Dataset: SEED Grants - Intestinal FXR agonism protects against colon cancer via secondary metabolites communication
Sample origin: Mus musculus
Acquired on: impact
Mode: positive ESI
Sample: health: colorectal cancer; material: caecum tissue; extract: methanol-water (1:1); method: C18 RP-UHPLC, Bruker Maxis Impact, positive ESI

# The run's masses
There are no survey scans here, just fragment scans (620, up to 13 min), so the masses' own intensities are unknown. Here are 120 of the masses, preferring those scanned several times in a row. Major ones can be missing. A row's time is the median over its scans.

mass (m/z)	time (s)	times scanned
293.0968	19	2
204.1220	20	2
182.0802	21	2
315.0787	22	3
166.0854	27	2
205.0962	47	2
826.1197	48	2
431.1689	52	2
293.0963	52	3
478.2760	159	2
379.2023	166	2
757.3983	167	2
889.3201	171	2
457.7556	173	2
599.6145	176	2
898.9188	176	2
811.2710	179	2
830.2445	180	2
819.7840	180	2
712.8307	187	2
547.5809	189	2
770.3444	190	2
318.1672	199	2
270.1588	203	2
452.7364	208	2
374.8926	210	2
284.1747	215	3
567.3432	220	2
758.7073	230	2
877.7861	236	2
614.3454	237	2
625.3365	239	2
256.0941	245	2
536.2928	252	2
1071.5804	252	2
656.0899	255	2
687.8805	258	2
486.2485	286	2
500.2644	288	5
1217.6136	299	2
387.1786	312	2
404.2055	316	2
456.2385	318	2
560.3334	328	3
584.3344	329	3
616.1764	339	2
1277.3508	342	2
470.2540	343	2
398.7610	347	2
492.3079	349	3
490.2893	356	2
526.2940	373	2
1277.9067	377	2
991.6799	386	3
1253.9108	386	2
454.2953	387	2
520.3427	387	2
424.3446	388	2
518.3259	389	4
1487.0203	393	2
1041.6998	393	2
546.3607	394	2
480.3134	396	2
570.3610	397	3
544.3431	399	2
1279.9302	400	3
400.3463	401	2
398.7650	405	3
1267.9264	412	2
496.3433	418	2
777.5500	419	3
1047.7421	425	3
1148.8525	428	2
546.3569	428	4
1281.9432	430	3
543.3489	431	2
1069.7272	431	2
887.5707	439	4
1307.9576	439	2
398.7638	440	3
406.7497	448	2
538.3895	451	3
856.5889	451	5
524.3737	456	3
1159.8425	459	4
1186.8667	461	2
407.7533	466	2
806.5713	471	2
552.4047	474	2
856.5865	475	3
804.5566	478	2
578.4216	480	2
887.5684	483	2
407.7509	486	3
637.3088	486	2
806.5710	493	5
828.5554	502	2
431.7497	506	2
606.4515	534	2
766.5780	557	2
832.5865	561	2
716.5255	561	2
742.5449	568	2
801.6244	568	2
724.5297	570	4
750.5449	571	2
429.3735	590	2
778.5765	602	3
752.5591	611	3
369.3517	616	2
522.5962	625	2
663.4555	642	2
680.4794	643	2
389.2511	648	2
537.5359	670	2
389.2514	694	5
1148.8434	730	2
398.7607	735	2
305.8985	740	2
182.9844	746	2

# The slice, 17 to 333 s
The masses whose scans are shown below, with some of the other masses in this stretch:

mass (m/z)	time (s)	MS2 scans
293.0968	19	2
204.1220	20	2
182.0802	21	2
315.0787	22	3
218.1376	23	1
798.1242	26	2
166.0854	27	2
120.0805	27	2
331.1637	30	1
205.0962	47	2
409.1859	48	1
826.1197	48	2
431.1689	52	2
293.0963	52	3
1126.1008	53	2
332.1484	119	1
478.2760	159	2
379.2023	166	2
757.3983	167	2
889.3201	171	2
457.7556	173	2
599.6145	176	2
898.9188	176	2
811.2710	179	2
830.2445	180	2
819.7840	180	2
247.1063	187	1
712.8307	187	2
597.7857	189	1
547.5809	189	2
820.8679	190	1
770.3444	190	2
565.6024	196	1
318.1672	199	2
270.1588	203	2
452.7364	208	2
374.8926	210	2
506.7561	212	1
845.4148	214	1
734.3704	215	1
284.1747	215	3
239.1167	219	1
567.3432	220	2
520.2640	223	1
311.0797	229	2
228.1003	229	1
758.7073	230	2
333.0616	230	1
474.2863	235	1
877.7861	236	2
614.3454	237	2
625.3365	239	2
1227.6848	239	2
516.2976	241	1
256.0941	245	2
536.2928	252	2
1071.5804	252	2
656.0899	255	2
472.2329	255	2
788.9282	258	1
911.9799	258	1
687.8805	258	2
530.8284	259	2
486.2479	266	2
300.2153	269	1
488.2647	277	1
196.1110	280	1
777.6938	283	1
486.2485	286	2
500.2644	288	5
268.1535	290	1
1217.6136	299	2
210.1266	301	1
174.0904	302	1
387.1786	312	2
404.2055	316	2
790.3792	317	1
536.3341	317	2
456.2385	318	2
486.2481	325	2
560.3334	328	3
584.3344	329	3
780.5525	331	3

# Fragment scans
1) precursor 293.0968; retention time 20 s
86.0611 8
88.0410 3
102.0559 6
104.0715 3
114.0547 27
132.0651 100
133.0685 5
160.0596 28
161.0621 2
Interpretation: C10H16N2O8, seen as [M+H]+. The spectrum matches EDTA, O=C(O)CN(CCN(CC(=O)O)CC(=O)O)CC(=O)O (MSI level 2).
Annotated peaks:
  160.0596 C6H10NO4+ (*CCN(CC(=O)O)CC(=O)O)
  132.0651 C5H10NO3+
  114.0547 C5H8NO2+
  104.0715 C4H10NO2+
  102.0559 C4H8NO2+
  88.0410 C3H6NO2+
  86.0611 C4H8NO+

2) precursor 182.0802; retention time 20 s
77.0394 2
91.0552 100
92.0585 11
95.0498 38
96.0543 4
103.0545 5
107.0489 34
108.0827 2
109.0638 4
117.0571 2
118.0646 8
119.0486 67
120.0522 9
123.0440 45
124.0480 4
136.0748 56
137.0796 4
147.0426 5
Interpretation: Level 2: Tyrosine | C9H11NO3 | [M+H]+ | NC(Cc1ccc(O)cc1)C(=O)O.
Annotated peaks:
  136.0748 C8H10NO+ tyrosine immonium
  123.0440 C7H7O2+ (loss of C2H5NO)
  119.0486 C8H7O+ (loss of CH5NO2)
  107.0489 C7H7O+ hydroxybenzyl
  95.0498 C6H7O+ (*c1ccc(O)cc1)
  91.0552 C7H7+ benzyl/tropylium
  77.0394 C6H5+ phenyl

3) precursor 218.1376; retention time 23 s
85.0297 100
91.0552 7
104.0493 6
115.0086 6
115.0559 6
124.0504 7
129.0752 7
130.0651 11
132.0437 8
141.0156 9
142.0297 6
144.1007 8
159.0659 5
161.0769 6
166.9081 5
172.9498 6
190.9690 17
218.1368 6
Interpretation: Composition C10H20NO4+; not identified further.
Annotated peaks:
  218.1368 C10H20NO4+ (precursor)
  159.0659 C7H11O4+ (loss of C3H9N)
  144.1007 C7H14NO2+ (loss of C3H6O2)
  130.0651 C9H8N+
  115.0559 C9H7+
  104.0493 C7H6N+
  91.0552 C7H7+
  85.0297 C4H5O2+

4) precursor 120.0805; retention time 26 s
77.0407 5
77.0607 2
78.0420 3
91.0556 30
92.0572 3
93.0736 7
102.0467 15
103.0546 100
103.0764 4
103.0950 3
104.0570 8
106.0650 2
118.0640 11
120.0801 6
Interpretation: Composition C8H10N+; not identified further.
Annotated peaks:
  120.0801 C8H10N+ (precursor)
  103.0546 C8H7+ (loss of NH3)
  91.0556 C7H7+ (loss of CH3N)

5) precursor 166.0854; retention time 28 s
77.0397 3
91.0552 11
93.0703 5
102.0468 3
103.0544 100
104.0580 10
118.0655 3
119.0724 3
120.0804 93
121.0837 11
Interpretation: C9H11NO2, seen as [M+H]+. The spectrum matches Phenylalanine, NC(Cc1ccccc1)C(=O)O (MSI level 2).
Annotated peaks:
  120.0804 C8H10N+ phenylalanine immonium
  103.0544 C8H7+ (loss of CH5NO2)
  93.0703 C7H9+ (*Cc1ccccc1)
  91.0552 C7H7+ benzyl/tropylium

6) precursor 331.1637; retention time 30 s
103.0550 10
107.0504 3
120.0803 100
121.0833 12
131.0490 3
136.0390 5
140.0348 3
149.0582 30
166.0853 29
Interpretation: Comes out with scan 5, and together they fit one molecule, C9H11NO2, as [M+H]+ there and [2M+H]+ here. That would make the ion C18H23N2O4+.
Annotated peaks:
  166.0853 C9H12NO2+
  149.0582 C9H9O2+
  136.0390 C7H6NO2+
  120.0803 C8H10N+
  103.0550 C8H7+

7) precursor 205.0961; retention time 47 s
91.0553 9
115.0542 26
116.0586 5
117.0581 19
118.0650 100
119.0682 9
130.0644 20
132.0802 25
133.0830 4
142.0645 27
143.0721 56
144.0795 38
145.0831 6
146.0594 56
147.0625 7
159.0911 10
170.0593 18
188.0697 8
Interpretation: Tryptophan, C11H12N2O2, [M+H]+, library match (level 2). SMILES NC(Cc1c[nH]c2ccccc12)C(=O)O.
Annotated peaks:
  188.0697 C11H10NO2+ (loss of NH3)
  170.0593 C11H8NO+ (loss of H2O + NH3)
  159.0911 C10H11N2+ tryptophan immonium
  146.0594 C9H8NO+ (loss of C2H5NO)
  144.0795 C10H10N+ (loss of CH3NO2)
  142.0645 C10H8N+ (loss of CH5NO2)
  132.0802 C9H10N+ (*Cc1c[nH]c2ccccc12)
  130.0644 C9H8N+ indolylmethyl (quinolinium)
  118.0650 C8H8N+ (*c1c[nH]c2ccccc12)
  115.0542 C9H7+ (loss of C2H6N2O2)
  91.0553 C7H7+

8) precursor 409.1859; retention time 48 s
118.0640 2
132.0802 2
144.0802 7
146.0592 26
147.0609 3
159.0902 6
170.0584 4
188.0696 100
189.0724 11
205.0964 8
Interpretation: Composition C22H25N4O4+; not identified further.
Annotated peaks:
  205.0964 C11H13N2O2+
  159.0902 C10H11N2+
  146.0592 C9H8NO+
  144.0802 C10H10N+

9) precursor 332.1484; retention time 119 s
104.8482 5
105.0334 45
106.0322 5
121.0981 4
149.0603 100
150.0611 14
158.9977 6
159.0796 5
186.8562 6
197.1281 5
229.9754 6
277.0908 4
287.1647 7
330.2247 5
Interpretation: Tentatively Diethylene glycol dibenzoate, O=C(OCCOCCOC(=O)c1ccccc1)c1ccccc1 (C18H18O5, [M+NH4]+).
Annotated peaks:
  159.0796 C11H11O+
  149.0603 C9H9O2+
  105.0334 C7H5O+
Ranked candidates for C18H18O5 [M+NH4]+:
  55% Diethylene glycol dibenzoate, O=C(OCCOCCOC(=O)c1ccccc1)c1ccccc1
  45% not listed

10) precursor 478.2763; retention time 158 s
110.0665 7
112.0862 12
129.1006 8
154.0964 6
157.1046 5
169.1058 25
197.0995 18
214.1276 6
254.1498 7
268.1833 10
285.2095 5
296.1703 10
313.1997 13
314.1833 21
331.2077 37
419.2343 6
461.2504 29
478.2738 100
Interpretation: Likely formula C22H35N7O5 ([M+H]+, ion C22H36N7O5+).
Annotated peaks:
  478.2738 C22H36N7O5+ (precursor)
  461.2504 C22H33N6O5+ (loss of NH3)
  419.2343 C21H31N4O5+ (loss of CH5N3)
  331.2077 C13H27N6O4+
  268.1833 C17H22N3+
  254.1498 C12H20N3O3+
  112.0862 C5H10N3+
Ranked candidates for C22H35N7O5 [M+H]+:
  17% CC(C)C(NC(=O)CNC(=O)C(N)CCCNC(=N)N)C(=O)NC(Cc1ccccc1)C(=O)O (in silico)
  83% not listed

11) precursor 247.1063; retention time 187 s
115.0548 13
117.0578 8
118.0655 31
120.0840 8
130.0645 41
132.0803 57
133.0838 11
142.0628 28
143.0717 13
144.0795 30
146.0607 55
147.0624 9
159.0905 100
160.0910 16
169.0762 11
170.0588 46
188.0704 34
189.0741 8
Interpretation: C13H14N2O3, seen as [M+H]+. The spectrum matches N-Acetyltryptophan, c12ccccc1[nH]cc2CC(N=C(C)O)C(=O)O (MSI level 2).
Annotated peaks:
  188.0704 C11H10NO2+ (*C(Cc1c[nH]c2ccccc12)C(=O)O)
  170.0588 C11H8NO+ (loss of C2H7NO2)
  169.0762 C11H9N2+ (loss of C2H6O3)
  159.0905 C10H11N2+ tryptophan immonium
  146.0607 C9H8NO+
  144.0795 C10H10N+
  143.0717 C7H11O3+
  132.0803 C9H10N+ (*Cc1c[nH]c2ccccc12)
  130.0645 C9H8N+ indolylmethyl (quinolinium)
  118.0655 C8H8N+ (*c1c[nH]c2ccccc12)
  115.0548 C9H7+

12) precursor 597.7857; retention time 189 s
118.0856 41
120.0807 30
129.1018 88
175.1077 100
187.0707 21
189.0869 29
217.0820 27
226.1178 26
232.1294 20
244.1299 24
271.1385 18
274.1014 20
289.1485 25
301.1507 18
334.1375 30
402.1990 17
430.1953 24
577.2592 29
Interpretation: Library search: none. Formula: undetermined. Low-mass fragments fit 118.0856 C5H12NO2+.

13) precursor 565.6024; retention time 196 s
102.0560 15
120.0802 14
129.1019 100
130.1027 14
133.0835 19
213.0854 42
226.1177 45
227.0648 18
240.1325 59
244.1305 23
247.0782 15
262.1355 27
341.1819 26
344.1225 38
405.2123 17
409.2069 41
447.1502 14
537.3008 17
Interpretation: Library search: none. Formula: undetermined. Low-mass fragments fit 102.0560 C4H8NO2+.

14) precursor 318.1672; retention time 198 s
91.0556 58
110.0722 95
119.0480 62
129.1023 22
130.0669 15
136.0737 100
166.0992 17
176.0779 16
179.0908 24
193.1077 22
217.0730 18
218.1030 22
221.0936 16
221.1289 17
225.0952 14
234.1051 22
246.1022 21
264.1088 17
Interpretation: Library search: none. Ranked ion formulas (unconfirmed): C13H24N3O6+ 0.12.

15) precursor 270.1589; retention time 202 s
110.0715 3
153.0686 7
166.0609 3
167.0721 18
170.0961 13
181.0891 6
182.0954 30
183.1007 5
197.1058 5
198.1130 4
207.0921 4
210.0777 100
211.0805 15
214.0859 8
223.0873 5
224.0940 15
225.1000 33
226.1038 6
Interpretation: Likely formula C16H19N3O ([M+H]+, ion C16H20N3O+).
Annotated peaks:
  225.1000 C14H13N2O+ (loss of C2H7N)
  197.1058 C13H13N2+ (loss of C3H7NO)
  182.0954 C13H12N+ (loss of C3H8N2O)
  170.0961 C12H12N+
  153.0686 C12H9+

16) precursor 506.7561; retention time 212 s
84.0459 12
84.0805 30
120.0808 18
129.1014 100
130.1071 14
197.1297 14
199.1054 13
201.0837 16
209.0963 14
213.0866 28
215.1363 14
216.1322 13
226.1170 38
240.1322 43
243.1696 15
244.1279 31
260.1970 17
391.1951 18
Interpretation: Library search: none. Formula: undetermined. Low-mass fragments fit 84.0805 C5H10N+, 84.0459 C4H6NO+.

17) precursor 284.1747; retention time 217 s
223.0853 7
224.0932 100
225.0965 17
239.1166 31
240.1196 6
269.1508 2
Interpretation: [M+H]+ of C17H21N3O, probably Atglistatin, CN(C)C(=O)Nc1cccc(-c2ccc(N(C)C)cc2)c1.
Annotated peaks:
  239.1166 C15H15N2O+ (loss of C2H7N)
Ranked candidates for C17H21N3O [M+H]+:
  85% Atglistatin, CN(C)C(=O)Nc1cccc(-c2ccc(N(C)C)cc2)c1
  3% 3-[4-[4-(dimethylamino)phenyl]phenyl]-1,1-dimethylurea, CN(C)C(=O)Nc1ccc(-c2ccc(N(C)C)cc2)cc1
  12% not listed

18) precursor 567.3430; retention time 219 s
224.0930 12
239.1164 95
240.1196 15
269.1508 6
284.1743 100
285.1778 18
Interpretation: Comes out with scan 17, and together they fit one molecule, C17H21N3O, as [M+H]+ there and [2M+H]+ here. Tentatively Atglistatin, CN(C)C(=O)Nc1cccc(-c2ccc(N(C)C)cc2)c1 (C17H21N3O, [2M+H]+). This ion alone may not settle the call.
Annotated peaks:
  284.1743 C17H22N3O+
  269.1508 C14H17N6+
  239.1164 C15H15N2O+
  224.0930 C12H10N5+

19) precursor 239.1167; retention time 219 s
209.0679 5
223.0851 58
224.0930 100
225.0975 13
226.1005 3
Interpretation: Tentatively Semaxanib, Cc1cc(C)c(C=C2C(O)=Nc3ccccc32)[nH]1 or a related isomer (C15H14N2O, [M+H]+).
Annotated peaks:
  223.0851 C14H11N2O+ (loss of CH4)
Ranked candidates for C15H14N2O [M+H]+:
  21% Semaxanib, Cc1cc(C)c(C=C2C(O)=Nc3ccccc32)[nH]1
  16% 7-amino-9,9-dimethylacridin-2-one, CC1(C)C2=CC(=O)C=CC2=Nc2ccc(N)cc21
  10% acridine red 3B free base, CN=c1ccc2cc3ccc(NC)cc3oc-2c1
  53% not listed

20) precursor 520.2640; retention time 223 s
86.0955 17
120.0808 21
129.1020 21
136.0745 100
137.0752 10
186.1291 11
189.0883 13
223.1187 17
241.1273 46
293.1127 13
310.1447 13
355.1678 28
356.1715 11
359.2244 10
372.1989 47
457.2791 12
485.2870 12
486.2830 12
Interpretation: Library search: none. Formula: undetermined. Low-mass fragments fit 86.0955 C5H12N+.

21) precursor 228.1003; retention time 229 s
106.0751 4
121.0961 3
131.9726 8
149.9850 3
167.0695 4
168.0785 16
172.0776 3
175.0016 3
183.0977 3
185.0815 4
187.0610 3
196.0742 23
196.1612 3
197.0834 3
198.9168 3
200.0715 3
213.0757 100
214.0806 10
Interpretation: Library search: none. Formula: undetermined. Mass differences fit CH4O to 196.0742, C2H4O2 to 168.0785.

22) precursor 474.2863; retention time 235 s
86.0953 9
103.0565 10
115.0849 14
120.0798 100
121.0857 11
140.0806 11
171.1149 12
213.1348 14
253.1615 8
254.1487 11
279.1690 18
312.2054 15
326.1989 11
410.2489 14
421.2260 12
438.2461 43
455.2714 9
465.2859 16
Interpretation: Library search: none. Formula: undetermined. Low-mass fragments fit 115.0849 C5H11N2O+, 86.0953 C5H12N+.

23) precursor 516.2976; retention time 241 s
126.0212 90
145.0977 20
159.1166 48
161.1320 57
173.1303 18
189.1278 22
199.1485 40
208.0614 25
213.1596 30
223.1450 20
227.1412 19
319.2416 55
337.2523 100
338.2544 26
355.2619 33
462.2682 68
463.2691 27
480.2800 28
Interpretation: Likely formula C26H45NO7S ([M+H]+, ion C26H46NO7S+).
Annotated peaks:
  480.2800 C26H42NO5S+ (loss of 2 H2O)
  462.2682 C26H40NO4S+ (loss of 3 H2O)
  355.2619 C24H35O2+
  337.2523 C24H33O+
  319.2416 C24H31+
  227.1412 C16H19O+
  208.0614 C10H10NO4+
  199.1485 C15H19+
  189.1278 C13H17O+
  161.1320 C12H17+
  159.1166 C12H15+
  126.0212 C2H8NO3S+

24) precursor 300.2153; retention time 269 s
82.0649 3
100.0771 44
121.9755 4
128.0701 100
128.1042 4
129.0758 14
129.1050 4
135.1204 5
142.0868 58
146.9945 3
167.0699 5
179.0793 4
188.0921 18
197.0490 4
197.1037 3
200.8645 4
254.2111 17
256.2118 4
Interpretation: Likely formula C16H29NO4 ([M+H]+, ion C16H30NO4+). Class: Carboxylic acids and derivatives.
Annotated peaks:
  254.2111 C15H28NO2+ (loss of CH2O2)
  188.0921 C8H14NO4+
  142.0868 C7H12NO2+
  128.0701 C6H10NO2+
  100.0771 C5H10NO+
Ranked candidates for C16H29NO4 [M+H]+:
  22% 4-(2-ethylhexoxy)-4-oxo-2-pyrrolidin-1-ylbutanoic acid, CCCCC(CC)COC(=O)CC(C(=O)O)N1CCCC1
  8% CCCCC(CC)COC(=O)CCN1CCCC1C(=O)O (in silico)
  70% not listed

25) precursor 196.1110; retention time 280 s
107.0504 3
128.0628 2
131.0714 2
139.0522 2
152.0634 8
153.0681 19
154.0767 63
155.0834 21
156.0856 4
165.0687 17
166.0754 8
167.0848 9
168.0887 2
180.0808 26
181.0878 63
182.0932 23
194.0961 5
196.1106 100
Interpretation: Composition C14H14N+; not identified further.
Annotated peaks:
  196.1106 C14H14N+ (precursor)
  180.0808 C13H10N+ (loss of CH4)
  167.0848 C13H11+ (loss of CH3N)
  165.0687 C13H9+ (loss of CH5N)

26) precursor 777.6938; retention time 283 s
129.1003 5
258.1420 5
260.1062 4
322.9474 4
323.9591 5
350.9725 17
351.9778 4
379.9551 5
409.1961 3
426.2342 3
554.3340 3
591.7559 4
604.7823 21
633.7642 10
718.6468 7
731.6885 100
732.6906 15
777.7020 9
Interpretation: Composition C47H94NaO6+; not identified further.
Annotated peaks:
  777.7020 C47H94NaO6+ (precursor)
  731.6885 C46H92NaO4+ (loss of CH2O2)

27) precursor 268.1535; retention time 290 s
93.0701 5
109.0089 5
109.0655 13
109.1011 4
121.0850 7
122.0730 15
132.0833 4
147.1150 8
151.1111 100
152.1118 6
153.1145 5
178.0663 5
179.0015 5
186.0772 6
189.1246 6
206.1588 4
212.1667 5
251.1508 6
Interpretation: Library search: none. Ranked ion formulas (unconfirmed): C14H22NO4+ 0.22. Low-mass fragments fit 121.0850 C5H13O3+.

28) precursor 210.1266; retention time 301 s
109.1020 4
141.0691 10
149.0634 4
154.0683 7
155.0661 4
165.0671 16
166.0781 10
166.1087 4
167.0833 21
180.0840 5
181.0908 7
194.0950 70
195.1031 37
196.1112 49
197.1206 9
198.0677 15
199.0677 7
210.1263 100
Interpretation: Tentative composition C15H16N+.
Annotated peaks:
  210.1263 C15H16N+ (precursor)
  196.1112 C14H14N+ (loss of CH2)
  194.0950 C14H12N+ (loss of CH4)
  141.0691 C11H9+ (loss of C4H7N)

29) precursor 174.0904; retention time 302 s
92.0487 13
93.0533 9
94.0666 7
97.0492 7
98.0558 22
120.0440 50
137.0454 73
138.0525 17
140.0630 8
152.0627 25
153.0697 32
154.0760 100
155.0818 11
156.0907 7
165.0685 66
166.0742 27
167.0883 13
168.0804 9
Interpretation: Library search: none. Formula: undetermined. Low-mass fragments fit 94.0666 C6H8N+.

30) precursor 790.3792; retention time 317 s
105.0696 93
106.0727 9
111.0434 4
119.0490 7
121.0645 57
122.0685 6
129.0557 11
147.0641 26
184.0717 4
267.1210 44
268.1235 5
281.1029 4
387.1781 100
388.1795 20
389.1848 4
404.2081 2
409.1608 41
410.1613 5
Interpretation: Tentative composition C44H56NO12+. This ion alone may not settle the call.
Annotated peaks:
  281.1029 C14H17O6+
  267.1210 C14H19O5+
  147.0641 C6H11O4+
  129.0557 C6H9O3+
  121.0645 C8H9O+
  119.0490 C8H7O+
  105.0696 C8H9+

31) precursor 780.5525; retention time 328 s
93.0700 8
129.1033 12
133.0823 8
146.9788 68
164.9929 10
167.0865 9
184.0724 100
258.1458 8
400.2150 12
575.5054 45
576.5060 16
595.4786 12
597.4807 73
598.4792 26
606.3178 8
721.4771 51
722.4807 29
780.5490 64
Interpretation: Composition C42H80NNaO8P+; not identified further.
Annotated peaks:
  780.5490 C42H80NNaO8P+ (precursor)
  722.4807 C38H70NNaO8P+ (loss of C4H10)
  721.4771 C39H71NaO8P+ (loss of C3H9N)
  167.0865 C13H11+
  164.9929 C2H7NaO5P+
  93.0700 C7H9+

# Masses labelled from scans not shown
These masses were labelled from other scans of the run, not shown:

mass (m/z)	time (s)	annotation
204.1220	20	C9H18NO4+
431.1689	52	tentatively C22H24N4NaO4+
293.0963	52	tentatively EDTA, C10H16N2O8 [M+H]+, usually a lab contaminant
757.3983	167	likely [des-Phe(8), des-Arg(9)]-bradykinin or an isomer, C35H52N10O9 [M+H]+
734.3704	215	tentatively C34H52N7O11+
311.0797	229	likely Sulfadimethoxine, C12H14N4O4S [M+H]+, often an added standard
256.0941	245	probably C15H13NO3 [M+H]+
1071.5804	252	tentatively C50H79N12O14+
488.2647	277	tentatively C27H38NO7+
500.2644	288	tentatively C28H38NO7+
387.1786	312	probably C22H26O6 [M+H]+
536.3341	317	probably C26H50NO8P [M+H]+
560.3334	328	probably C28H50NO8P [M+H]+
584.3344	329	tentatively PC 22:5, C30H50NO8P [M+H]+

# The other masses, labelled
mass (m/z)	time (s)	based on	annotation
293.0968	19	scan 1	putatively EDTA, C10H16N2O8 [M+H]+, usually a lab contaminant
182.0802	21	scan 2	putatively Tyrosine, C9H11NO3 [M+H]+
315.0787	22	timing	probably [M+Na]+ of the molecule that gives 293.0968 (putatively EDTA), usually a lab contaminant
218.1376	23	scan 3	C10H20NO4+
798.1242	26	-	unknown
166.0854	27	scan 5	putatively Phenylalanine, C9H11NO2 [M+H]+
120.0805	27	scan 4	C8H10N+
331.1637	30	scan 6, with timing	probably [2M+H]+ of the molecule that gives 166.0854 (putatively Phenylalanine)
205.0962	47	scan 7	putatively Tryptophan, C11H12N2O2 [M+H]+
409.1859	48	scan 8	C22H25N4O4+
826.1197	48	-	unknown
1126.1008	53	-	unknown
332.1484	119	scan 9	tentatively Diethylene glycol dibenzoate, C18H18O5 [M+NH4]+, usually a lab contaminant
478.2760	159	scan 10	probably C22H35N7O5 [M+H]+
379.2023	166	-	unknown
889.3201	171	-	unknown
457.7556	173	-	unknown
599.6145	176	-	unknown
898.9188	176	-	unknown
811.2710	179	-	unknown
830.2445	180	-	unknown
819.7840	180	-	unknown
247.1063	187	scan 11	putatively N-Acetyltryptophan, C13H14N2O3 [M+H]+
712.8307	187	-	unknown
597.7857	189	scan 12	unknown
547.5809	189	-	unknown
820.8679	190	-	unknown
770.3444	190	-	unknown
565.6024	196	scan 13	unknown
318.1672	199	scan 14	unknown
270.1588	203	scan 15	probably C16H19N3O [M+H]+
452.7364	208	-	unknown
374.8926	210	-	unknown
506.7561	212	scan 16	unknown
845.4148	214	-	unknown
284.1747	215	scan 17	likely Atglistatin, C17H21N3O [M+H]+
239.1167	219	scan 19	tentatively Semaxanib or an isomer, C15H14N2O [M+H]+
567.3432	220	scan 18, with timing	probably [2M+H]+ of the molecule that gives 284.1747 (likely Atglistatin)
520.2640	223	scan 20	unknown
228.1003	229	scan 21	unknown
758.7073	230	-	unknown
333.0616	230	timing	probably [M+Na]+ of the molecule that gives 311.0797 (likely Sulfadimethoxine), often an added standard
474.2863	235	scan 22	unknown
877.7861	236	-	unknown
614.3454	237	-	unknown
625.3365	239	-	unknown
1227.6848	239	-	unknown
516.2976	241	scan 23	probably C26H45NO7S [M+H]+
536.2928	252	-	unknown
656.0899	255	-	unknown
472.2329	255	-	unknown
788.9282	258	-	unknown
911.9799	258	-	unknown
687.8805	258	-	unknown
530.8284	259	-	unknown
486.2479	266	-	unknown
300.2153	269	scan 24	probably C16H29NO4 [M+H]+
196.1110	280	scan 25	C14H14N+
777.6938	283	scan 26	C47H94NaO6+
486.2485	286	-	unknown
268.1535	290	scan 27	unknown
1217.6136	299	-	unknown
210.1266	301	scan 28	tentatively C15H16N+
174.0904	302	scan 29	unknown
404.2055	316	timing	probably [M+NH4]+ of the molecule that gives 387.1786 (C22H26O6)
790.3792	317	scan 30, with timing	probably [2M+NH4]+ of the molecule that gives 387.1786 (C22H26O6)
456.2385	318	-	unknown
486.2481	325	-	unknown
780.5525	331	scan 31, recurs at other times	C42H80NNaO8P+ (perhaps background, or a peak's tail)

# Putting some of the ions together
- At 19 s, 2 masses probably come from one molecule, putatively EDTA (C10H16N2O8), usually a lab contaminant: 293.0968 [M+H]+ and 315.0787 [M+Na]+.
- At 27 s, 2 masses probably come from one molecule, putatively Phenylalanine (C9H11NO2): 166.0854 [M+H]+ and 331.1637 [2M+H]+.
- At 215 s, 2 masses probably come from one molecule, likely Atglistatin (C17H21N3O): 284.1747 [M+H]+ and 567.3432 [2M+H]+.
- At 229 s, 2 masses probably come from one molecule, likely Sulfadimethoxine (C12H14N4O4S), often an added standard: 311.0797 [M+H]+ and 333.0616 [M+Na]+.
- At 312 s, 3 masses probably come from one molecule, C22H26O6: 387.1786 [M+H]+, 404.2055 [M+NH4]+ and 790.3792 [2M+NH4]+.